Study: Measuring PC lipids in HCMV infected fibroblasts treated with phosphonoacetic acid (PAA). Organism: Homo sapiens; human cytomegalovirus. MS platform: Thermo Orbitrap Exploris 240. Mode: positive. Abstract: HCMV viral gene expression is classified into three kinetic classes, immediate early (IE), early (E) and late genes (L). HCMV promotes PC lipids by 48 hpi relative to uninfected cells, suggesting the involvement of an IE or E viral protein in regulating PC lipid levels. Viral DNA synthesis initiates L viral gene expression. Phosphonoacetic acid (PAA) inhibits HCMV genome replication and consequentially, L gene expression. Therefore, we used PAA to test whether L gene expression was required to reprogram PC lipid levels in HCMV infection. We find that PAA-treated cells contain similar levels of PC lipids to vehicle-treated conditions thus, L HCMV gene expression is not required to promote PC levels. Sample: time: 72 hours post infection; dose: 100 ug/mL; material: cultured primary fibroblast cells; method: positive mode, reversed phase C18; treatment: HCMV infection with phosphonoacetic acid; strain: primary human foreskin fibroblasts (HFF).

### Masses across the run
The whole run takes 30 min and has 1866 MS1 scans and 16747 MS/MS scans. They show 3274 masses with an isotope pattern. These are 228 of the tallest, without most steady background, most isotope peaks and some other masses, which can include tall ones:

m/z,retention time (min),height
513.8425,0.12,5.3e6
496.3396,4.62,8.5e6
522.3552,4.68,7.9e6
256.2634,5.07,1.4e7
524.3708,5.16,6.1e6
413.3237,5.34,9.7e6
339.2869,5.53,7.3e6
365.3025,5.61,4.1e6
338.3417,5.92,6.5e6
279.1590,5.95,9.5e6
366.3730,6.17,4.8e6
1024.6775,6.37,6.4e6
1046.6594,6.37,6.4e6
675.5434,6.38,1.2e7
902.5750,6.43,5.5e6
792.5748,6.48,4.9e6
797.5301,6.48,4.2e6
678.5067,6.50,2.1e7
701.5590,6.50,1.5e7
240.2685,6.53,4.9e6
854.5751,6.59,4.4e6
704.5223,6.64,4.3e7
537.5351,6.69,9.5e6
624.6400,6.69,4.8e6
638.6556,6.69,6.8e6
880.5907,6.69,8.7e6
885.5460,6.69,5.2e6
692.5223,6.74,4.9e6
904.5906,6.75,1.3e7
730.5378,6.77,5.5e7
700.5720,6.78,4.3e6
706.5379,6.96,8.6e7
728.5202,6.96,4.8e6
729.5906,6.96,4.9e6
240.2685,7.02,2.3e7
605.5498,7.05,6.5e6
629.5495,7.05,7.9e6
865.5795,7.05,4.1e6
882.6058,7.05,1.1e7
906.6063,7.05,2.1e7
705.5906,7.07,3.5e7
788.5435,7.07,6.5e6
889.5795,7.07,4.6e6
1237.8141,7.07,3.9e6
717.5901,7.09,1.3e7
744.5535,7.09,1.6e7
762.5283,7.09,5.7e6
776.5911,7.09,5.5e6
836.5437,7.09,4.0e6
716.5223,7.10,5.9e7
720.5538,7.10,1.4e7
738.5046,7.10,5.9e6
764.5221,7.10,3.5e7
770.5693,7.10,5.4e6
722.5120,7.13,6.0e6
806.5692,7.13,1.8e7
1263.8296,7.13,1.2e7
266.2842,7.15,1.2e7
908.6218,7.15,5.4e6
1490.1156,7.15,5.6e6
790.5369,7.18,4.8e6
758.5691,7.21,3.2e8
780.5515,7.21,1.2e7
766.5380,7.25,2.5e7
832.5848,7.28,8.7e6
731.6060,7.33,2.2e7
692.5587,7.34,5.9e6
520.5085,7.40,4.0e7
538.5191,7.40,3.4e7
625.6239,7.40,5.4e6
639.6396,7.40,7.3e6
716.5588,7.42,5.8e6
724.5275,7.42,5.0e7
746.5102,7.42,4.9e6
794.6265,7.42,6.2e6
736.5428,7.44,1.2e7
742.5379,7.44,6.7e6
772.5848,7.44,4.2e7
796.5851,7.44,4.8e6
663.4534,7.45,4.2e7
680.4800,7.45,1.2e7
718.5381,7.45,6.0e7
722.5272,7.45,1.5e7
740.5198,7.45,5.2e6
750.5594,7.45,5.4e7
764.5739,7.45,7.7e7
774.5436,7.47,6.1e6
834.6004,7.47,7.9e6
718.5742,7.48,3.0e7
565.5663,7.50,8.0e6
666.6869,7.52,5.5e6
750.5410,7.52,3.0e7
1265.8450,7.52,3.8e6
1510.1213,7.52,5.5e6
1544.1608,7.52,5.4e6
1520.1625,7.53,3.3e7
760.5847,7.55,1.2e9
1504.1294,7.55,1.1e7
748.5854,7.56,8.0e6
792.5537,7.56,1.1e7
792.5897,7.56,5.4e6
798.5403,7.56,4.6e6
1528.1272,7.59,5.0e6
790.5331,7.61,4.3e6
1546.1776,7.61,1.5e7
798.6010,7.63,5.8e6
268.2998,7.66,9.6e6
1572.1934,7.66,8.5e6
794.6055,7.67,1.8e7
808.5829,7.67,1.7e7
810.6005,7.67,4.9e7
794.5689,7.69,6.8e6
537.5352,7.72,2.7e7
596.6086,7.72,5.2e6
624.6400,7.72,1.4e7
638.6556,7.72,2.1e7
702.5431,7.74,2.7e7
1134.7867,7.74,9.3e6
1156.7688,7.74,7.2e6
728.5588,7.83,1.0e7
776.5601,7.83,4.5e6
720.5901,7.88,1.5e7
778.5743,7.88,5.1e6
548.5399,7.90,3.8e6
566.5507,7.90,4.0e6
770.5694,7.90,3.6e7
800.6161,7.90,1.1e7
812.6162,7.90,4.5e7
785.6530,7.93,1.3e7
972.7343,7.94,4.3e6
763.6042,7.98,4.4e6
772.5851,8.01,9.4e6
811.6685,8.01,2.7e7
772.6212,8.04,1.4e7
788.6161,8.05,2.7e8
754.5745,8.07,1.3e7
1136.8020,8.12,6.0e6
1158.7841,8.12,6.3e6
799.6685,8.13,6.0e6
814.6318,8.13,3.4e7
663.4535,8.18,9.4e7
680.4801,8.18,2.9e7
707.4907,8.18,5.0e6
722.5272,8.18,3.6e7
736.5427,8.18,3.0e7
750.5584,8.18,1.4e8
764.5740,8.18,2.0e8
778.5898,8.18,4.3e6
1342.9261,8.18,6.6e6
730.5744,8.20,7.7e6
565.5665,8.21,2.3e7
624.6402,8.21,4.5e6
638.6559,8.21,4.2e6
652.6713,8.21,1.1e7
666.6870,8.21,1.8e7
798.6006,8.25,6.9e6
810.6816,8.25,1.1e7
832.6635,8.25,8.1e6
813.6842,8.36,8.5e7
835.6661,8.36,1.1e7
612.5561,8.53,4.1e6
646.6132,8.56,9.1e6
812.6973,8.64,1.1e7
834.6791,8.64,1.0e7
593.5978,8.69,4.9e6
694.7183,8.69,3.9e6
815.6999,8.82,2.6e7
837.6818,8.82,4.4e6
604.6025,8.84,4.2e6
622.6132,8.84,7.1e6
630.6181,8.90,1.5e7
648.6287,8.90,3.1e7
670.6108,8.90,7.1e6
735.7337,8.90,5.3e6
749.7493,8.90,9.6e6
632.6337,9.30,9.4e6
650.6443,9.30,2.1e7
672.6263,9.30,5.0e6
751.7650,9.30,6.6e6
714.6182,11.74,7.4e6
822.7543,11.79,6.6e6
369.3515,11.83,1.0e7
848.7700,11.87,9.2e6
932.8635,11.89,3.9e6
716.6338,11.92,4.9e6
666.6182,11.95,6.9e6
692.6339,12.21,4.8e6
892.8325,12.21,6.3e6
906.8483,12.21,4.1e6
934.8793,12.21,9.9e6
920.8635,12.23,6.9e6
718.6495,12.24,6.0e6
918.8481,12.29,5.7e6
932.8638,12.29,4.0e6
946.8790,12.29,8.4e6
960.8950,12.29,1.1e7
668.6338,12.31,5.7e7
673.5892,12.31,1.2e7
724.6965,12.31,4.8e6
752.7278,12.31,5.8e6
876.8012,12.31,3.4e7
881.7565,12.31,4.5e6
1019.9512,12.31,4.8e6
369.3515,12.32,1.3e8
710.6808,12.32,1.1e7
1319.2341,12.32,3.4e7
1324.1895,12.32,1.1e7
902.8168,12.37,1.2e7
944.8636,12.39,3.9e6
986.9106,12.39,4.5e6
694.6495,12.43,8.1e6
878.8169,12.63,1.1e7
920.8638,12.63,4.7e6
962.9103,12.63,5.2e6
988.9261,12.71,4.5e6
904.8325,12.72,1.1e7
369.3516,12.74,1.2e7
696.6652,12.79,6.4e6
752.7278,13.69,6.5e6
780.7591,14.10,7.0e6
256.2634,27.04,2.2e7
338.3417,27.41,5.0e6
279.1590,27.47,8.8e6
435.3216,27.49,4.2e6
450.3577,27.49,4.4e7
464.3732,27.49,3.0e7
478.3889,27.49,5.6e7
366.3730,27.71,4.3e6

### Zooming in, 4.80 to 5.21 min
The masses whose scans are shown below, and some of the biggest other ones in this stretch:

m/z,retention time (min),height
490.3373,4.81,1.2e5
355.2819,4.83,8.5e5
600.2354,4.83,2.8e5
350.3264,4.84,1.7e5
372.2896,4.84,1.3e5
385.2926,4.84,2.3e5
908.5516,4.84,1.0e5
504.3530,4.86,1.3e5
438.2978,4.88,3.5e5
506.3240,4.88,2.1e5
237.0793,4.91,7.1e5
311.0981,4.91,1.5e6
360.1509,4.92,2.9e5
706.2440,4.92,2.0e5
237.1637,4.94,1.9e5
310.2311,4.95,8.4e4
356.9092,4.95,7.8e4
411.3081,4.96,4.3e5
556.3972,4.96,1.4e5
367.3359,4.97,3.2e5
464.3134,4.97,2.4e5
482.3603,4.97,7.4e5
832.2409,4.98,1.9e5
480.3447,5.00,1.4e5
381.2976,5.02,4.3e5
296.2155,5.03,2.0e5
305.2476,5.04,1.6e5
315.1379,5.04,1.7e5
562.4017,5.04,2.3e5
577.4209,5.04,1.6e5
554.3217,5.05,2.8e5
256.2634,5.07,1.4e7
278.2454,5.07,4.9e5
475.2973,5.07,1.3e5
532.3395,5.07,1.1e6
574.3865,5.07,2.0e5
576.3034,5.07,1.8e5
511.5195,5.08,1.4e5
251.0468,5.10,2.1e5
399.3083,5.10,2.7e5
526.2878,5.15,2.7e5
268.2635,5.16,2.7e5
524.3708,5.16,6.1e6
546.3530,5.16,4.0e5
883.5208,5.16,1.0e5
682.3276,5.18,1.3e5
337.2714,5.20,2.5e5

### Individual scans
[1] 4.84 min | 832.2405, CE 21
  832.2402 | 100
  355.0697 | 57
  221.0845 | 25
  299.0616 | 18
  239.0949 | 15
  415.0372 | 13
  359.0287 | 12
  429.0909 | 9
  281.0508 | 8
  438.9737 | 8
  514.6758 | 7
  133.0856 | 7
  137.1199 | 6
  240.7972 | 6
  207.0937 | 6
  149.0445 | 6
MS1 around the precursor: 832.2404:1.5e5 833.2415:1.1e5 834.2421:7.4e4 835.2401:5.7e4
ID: No formula scored well. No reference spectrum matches.

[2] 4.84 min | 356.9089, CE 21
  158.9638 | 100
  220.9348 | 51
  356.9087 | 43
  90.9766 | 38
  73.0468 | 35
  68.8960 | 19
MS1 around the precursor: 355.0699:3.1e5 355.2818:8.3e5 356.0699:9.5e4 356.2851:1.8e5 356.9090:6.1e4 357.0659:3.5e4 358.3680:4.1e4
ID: Reads as inorganic or metal-containing ion. Estimated probability 0.80. The spectrum may be mixed.

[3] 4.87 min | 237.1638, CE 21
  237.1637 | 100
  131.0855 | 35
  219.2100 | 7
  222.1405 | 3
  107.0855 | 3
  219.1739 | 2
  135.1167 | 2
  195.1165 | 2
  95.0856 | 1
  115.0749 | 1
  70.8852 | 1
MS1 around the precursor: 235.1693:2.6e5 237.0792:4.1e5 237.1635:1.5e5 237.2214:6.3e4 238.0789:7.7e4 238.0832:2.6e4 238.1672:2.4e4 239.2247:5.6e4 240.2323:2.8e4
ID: The ion is C18H21+. Estimated probability 0.99.
Possible structures (probability): 0.08 1,1-bis(3,5-dimethylphenyl)ethanol, Cc1cc(C)cc(C(C)(O)c2cc(C)cc(C)c2)c1 as [M+H-H2O]+ | 0.05 4-[1-(3,4-dimethylphenyl)ethenyl]-1,2-dimethylbenzene, C=C(c1ccc(C)c(C)c1)c1ccc(C)c(C)c1 as [M+H]+ | 0.04 1-[1-(3,5-dimethylphenyl)ethenyl]-3,5-dimethylbenzene, C=C(c1cc(C)cc(C)c1)c1cc(C)cc(C)c1 as [M+H]+ | 0.03 1,1-bis(2,5-dimethylphenyl)ethanol, Cc1ccc(C)c(C(C)(O)c2cc(C)ccc2C)c1 as [M+H-H2O]+ | 0.80 not listed
Fragment ions: 237.1637 precursor | 195.1165 C15H15+ | 135.1167 C10H15+ | 131.0855 C10H11+ | 107.0855 C8H11+ | 95.0856 C7H11+

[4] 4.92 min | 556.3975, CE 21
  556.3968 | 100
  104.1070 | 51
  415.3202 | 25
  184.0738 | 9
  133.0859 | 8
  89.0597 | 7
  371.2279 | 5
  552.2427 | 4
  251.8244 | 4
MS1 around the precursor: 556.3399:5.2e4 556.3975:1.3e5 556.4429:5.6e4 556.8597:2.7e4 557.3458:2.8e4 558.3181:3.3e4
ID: No formula scored well. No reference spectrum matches. The spectrum may be mixed.

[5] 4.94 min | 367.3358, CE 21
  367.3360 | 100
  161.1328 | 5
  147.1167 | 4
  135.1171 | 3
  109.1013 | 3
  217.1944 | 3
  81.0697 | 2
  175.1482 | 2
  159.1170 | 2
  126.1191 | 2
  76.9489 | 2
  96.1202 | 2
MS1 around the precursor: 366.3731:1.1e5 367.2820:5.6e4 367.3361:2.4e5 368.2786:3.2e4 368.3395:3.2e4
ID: The ion is C27H43+. Estimated probability 1.00. Likely class: Steroids and steroid derivatives.
Fragment ions: 367.3360 precursor | 217.1944 C16H25+ | 175.1482 C13H19+ | 161.1328 C12H17+ | 159.1170 C12H15+ | 147.1167 C11H15+ | 135.1171 C10H15+ | 109.1013 C8H13+ | 81.0697 C6H9+

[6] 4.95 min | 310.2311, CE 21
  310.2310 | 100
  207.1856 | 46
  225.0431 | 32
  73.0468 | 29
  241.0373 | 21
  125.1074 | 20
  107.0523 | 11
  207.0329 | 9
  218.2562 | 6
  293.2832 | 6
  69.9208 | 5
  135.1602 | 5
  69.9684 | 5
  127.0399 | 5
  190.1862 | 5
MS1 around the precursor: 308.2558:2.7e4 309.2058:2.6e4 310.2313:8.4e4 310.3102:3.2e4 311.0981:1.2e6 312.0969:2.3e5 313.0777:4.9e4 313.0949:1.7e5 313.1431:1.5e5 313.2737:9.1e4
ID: Best ion formula, uncertain: C17H32N3S+. This scan alone may not settle the call.

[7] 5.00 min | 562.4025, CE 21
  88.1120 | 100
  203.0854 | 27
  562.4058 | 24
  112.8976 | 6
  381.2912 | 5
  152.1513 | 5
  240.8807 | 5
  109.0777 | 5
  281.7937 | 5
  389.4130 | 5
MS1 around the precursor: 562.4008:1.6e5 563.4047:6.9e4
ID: Candidate ion formulas, none certain: C33H57NO4P+, score 0.13. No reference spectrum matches.

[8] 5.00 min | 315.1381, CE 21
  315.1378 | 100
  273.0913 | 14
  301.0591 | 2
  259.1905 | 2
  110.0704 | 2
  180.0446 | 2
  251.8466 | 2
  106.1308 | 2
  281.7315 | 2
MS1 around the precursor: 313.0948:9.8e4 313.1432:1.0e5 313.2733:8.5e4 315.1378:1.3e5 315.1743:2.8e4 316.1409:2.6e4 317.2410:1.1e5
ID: Best ion formula, uncertain: C22H19O2+. This scan alone may not settle the call.

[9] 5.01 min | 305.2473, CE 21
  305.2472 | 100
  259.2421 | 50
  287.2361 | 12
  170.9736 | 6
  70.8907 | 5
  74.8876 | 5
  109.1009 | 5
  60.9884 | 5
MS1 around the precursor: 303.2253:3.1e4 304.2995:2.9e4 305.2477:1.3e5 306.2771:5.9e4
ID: Likely formula C20H32O2 ([M+H]+, ion C20H33O2+). Estimated probability 0.82. Likely class: Prenol lipids.
Possible structures for C20H32O2 [M+H]+ (probability): 0.07 8-Abietenic acid, CC(C)C1CCC2=C(CCC3C(C)(C(=O)O)CCCC23C)C1 | 0.04 CCC1(C)C=C2CCC3C(C)(C(=O)O)CCCC3(C)C2CC1 | 0.89 not listed
Fragment ions: 305.2472 precursor | 287.2361 C20H31O+ | 259.2421 C19H31+ | 109.1009 C8H13+

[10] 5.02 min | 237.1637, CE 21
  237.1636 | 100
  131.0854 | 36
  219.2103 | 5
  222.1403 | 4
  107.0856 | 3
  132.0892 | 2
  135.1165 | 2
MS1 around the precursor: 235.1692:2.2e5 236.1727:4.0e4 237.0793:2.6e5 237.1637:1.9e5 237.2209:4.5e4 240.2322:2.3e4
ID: The ion is C18H21+. Estimated probability 0.99.
Possible structures (probability): 0.08 1,1-bis(3,5-dimethylphenyl)ethanol, Cc1cc(C)cc(C(C)(O)c2cc(C)cc(C)c2)c1 as [M+H-H2O]+ | 0.05 4-[1-(3,4-dimethylphenyl)ethenyl]-1,2-dimethylbenzene, C=C(c1ccc(C)c(C)c1)c1ccc(C)c(C)c1 as [M+H]+ | 0.04 1-[1-(3,5-dimethylphenyl)ethenyl]-3,5-dimethylbenzene, C=C(c1cc(C)cc(C)c1)c1cc(C)cc(C)c1 as [M+H]+ | 0.03 1,1-bis(2,5-dimethylphenyl)ethanol, Cc1ccc(C)c(C(C)(O)c2cc(C)ccc2C)c1 as [M+H-H2O]+ | 0.80 not listed
Fragment ions: 237.1636 precursor | 135.1165 C10H15+ | 131.0854 C10H11+ | 107.0856 C8H11+

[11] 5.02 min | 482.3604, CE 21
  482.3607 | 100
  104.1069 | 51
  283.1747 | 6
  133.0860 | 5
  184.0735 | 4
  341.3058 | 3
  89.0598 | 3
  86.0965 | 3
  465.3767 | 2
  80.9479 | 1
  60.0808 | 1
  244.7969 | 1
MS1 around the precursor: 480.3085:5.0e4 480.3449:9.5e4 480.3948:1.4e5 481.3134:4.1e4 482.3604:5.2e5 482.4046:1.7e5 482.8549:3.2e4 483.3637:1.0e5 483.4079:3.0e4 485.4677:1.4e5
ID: A weak lead: LPC O-16:0, C24H52NO6P, [M+H]+. Estimated probability 0.67.
Fragment ions: 482.3607 precursor | 341.3058 C21H41O3+ | 184.0735 C5H15NO4P+ | 104.1069 C5H14NO+ | 86.0965 C5H12N+

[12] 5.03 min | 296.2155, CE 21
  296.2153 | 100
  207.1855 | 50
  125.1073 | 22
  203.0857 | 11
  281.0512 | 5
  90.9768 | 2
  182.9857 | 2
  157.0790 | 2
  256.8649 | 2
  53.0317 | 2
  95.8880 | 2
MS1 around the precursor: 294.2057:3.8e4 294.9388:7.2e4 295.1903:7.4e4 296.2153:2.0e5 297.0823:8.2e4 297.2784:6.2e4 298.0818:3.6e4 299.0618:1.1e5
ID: Candidate ion formulas, none certain: C16H30N3S+, score 0.52. The first would be C16H29N3S as [M+H]+. Under C16H30N3S+: peaks explained: 207.1855 C13H23N2+, 125.1073 C7H13N2+. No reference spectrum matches.

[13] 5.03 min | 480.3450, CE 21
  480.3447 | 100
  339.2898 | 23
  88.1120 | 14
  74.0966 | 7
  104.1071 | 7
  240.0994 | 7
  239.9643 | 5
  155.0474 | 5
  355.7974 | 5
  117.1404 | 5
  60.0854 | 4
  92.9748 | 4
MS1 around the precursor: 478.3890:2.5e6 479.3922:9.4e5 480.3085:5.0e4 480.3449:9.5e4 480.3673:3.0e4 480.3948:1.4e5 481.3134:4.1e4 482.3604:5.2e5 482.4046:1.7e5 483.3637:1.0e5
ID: Best ion formula, uncertain: C24H51NO6P+. This scan alone may not settle the call. Estimated probability 0.83. The spectrum may be mixed.
Fragment ions: 480.3447 precursor | 339.2898 C21H39O3+ | 240.0994 C8H19NO5P+ | 155.0474 C4H12O4P+ | 104.1071 C5H14NO+ | 88.1120 C5H14N+ | 74.0966 C4H12N+

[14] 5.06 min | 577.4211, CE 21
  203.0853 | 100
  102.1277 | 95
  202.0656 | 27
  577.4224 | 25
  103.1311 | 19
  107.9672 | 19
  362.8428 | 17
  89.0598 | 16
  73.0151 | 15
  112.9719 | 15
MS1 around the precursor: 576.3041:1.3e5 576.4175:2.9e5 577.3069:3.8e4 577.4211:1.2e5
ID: Candidate ion formulas, none certain: C33H57N2O6+, score 0.51. Under C33H57N2O6+: fragments: 203.0853 C16H11+, 202.0656 C15H8N+, 102.1277 C6H16N+. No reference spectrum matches.

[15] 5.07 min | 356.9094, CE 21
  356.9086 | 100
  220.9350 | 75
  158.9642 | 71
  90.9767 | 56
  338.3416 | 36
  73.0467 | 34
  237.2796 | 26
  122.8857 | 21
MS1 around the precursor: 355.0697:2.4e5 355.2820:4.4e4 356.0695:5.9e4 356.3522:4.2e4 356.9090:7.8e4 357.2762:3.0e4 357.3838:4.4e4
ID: Reads as inorganic or metal-containing ion. Estimated probability 0.80. The spectrum may be mixed.

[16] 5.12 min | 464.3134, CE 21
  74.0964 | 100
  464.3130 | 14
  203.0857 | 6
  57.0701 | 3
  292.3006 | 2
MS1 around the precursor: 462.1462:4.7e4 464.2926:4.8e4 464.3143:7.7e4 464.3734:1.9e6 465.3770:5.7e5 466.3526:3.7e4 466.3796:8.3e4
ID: Best ion formula, uncertain: C23H47NO6P+. This ion alone may not settle the call. Estimated probability 0.64. The spectrum may be mixed.
Fragment ions: 464.3130 precursor | 74.0964 C4H12N+

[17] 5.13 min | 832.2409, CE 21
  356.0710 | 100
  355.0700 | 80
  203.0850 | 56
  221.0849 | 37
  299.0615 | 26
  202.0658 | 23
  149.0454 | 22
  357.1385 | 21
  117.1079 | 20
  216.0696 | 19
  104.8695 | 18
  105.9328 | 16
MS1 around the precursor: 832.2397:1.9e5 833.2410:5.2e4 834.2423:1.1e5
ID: Reads as siloxane background ion. This scan alone may not settle the call. Estimated probability 0.93.

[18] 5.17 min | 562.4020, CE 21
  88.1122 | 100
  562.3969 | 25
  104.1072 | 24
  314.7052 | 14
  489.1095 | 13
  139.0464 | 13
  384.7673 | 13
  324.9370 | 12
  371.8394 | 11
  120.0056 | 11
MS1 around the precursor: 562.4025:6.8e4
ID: No formula scored well. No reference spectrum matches.

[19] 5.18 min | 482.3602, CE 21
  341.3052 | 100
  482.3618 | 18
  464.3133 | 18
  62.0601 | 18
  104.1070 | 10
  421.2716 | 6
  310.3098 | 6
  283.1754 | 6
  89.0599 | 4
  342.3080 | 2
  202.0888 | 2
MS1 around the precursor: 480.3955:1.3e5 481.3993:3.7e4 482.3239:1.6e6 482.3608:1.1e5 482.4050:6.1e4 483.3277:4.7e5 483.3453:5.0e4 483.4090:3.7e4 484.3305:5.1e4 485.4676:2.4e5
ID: A weak lead: LPC O-16:0, C24H52NO6P, [M+H]+. This scan alone may not settle the call. Estimated probability 0.64. The spectrum may be mixed.
Fragment ions: 482.3618 precursor | 341.3052 C21H41O3+ | 310.3098 C20H40NO+ | 104.1070 C5H14NO+ | 62.0601 C2H8NO+

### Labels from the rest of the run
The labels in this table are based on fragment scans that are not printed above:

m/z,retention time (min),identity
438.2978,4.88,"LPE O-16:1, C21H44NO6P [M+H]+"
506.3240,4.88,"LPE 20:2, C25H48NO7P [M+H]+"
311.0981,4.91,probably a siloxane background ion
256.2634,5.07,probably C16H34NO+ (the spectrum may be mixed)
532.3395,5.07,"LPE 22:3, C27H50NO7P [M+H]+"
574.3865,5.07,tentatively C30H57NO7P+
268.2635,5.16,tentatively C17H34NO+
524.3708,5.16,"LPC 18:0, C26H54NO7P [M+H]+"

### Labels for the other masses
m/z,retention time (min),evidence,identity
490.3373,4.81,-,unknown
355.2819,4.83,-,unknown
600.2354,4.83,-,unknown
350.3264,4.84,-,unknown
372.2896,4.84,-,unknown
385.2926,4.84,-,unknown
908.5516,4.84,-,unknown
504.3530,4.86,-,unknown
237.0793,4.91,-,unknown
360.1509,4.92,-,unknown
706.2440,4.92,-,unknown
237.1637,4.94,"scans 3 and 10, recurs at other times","C18H21+ (perhaps background, or a peak's tail)"
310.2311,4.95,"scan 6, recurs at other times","tentatively C17H32N3S+ (perhaps background, or a peak's tail)"
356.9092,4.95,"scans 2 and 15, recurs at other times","probably an inorganic or metal-containing ion (perhaps background, or a peak's tail)"
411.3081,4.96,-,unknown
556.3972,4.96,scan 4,unknown
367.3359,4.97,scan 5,C27H43+
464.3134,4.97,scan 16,tentatively C23H47NO6P+ (the spectrum may be mixed)
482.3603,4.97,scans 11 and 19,"tentatively LPC O-16:0, C24H52NO6P [M+H]+"
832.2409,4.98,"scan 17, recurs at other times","probably a siloxane background ion (perhaps background, or a peak's tail)"
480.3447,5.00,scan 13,tentatively C24H51NO6P+ (the spectrum may be mixed)
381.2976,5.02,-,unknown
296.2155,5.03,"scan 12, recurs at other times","unknown (perhaps background, or a peak's tail)"
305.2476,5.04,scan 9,probably C20H32O2 [M+H]+
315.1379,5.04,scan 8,tentatively C22H19O2+
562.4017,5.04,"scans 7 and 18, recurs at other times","unknown (perhaps background, or a peak's tail)"
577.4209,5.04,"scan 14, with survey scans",probably an isotope peak of 576.4174
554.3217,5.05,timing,probably [M+Na]+ of the molecule that gives 532.3395 (LPE 22:3)
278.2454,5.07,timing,probably [M+Na]+ of the molecule that gives 256.2634 (C16H33NO)
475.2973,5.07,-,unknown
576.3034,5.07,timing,probably [M+2Na-H]+ of the molecule that gives 532.3395 (LPE 22:3)
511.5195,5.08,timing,probably [2M+H]+ of the molecule that gives 256.2634 (C16H33NO)
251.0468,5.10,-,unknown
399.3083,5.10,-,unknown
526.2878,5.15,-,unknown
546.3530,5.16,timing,probably [M+Na]+ of the molecule that gives 524.3708 (LPC 18:0)
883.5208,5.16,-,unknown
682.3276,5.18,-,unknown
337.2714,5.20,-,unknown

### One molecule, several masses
- At 5.07 min, 3 masses probably come from one molecule, LPE 22:3 (C27H50NO7P): 532.3395 [M+H]+, 554.3217 [M+Na]+ and 576.3034 [M+2Na-H]+.
- At 5.07 min, 3 masses probably come from one molecule, C16H33NO: 256.2634 [M+H]+, 278.2454 [M+Na]+ and 511.5195 [2M+H]+.
- At 5.16 min, 2 masses probably come from one molecule, LPC 18:0 (C26H54NO7P): 524.3708 [M+H]+ and 546.3530 [M+Na]+.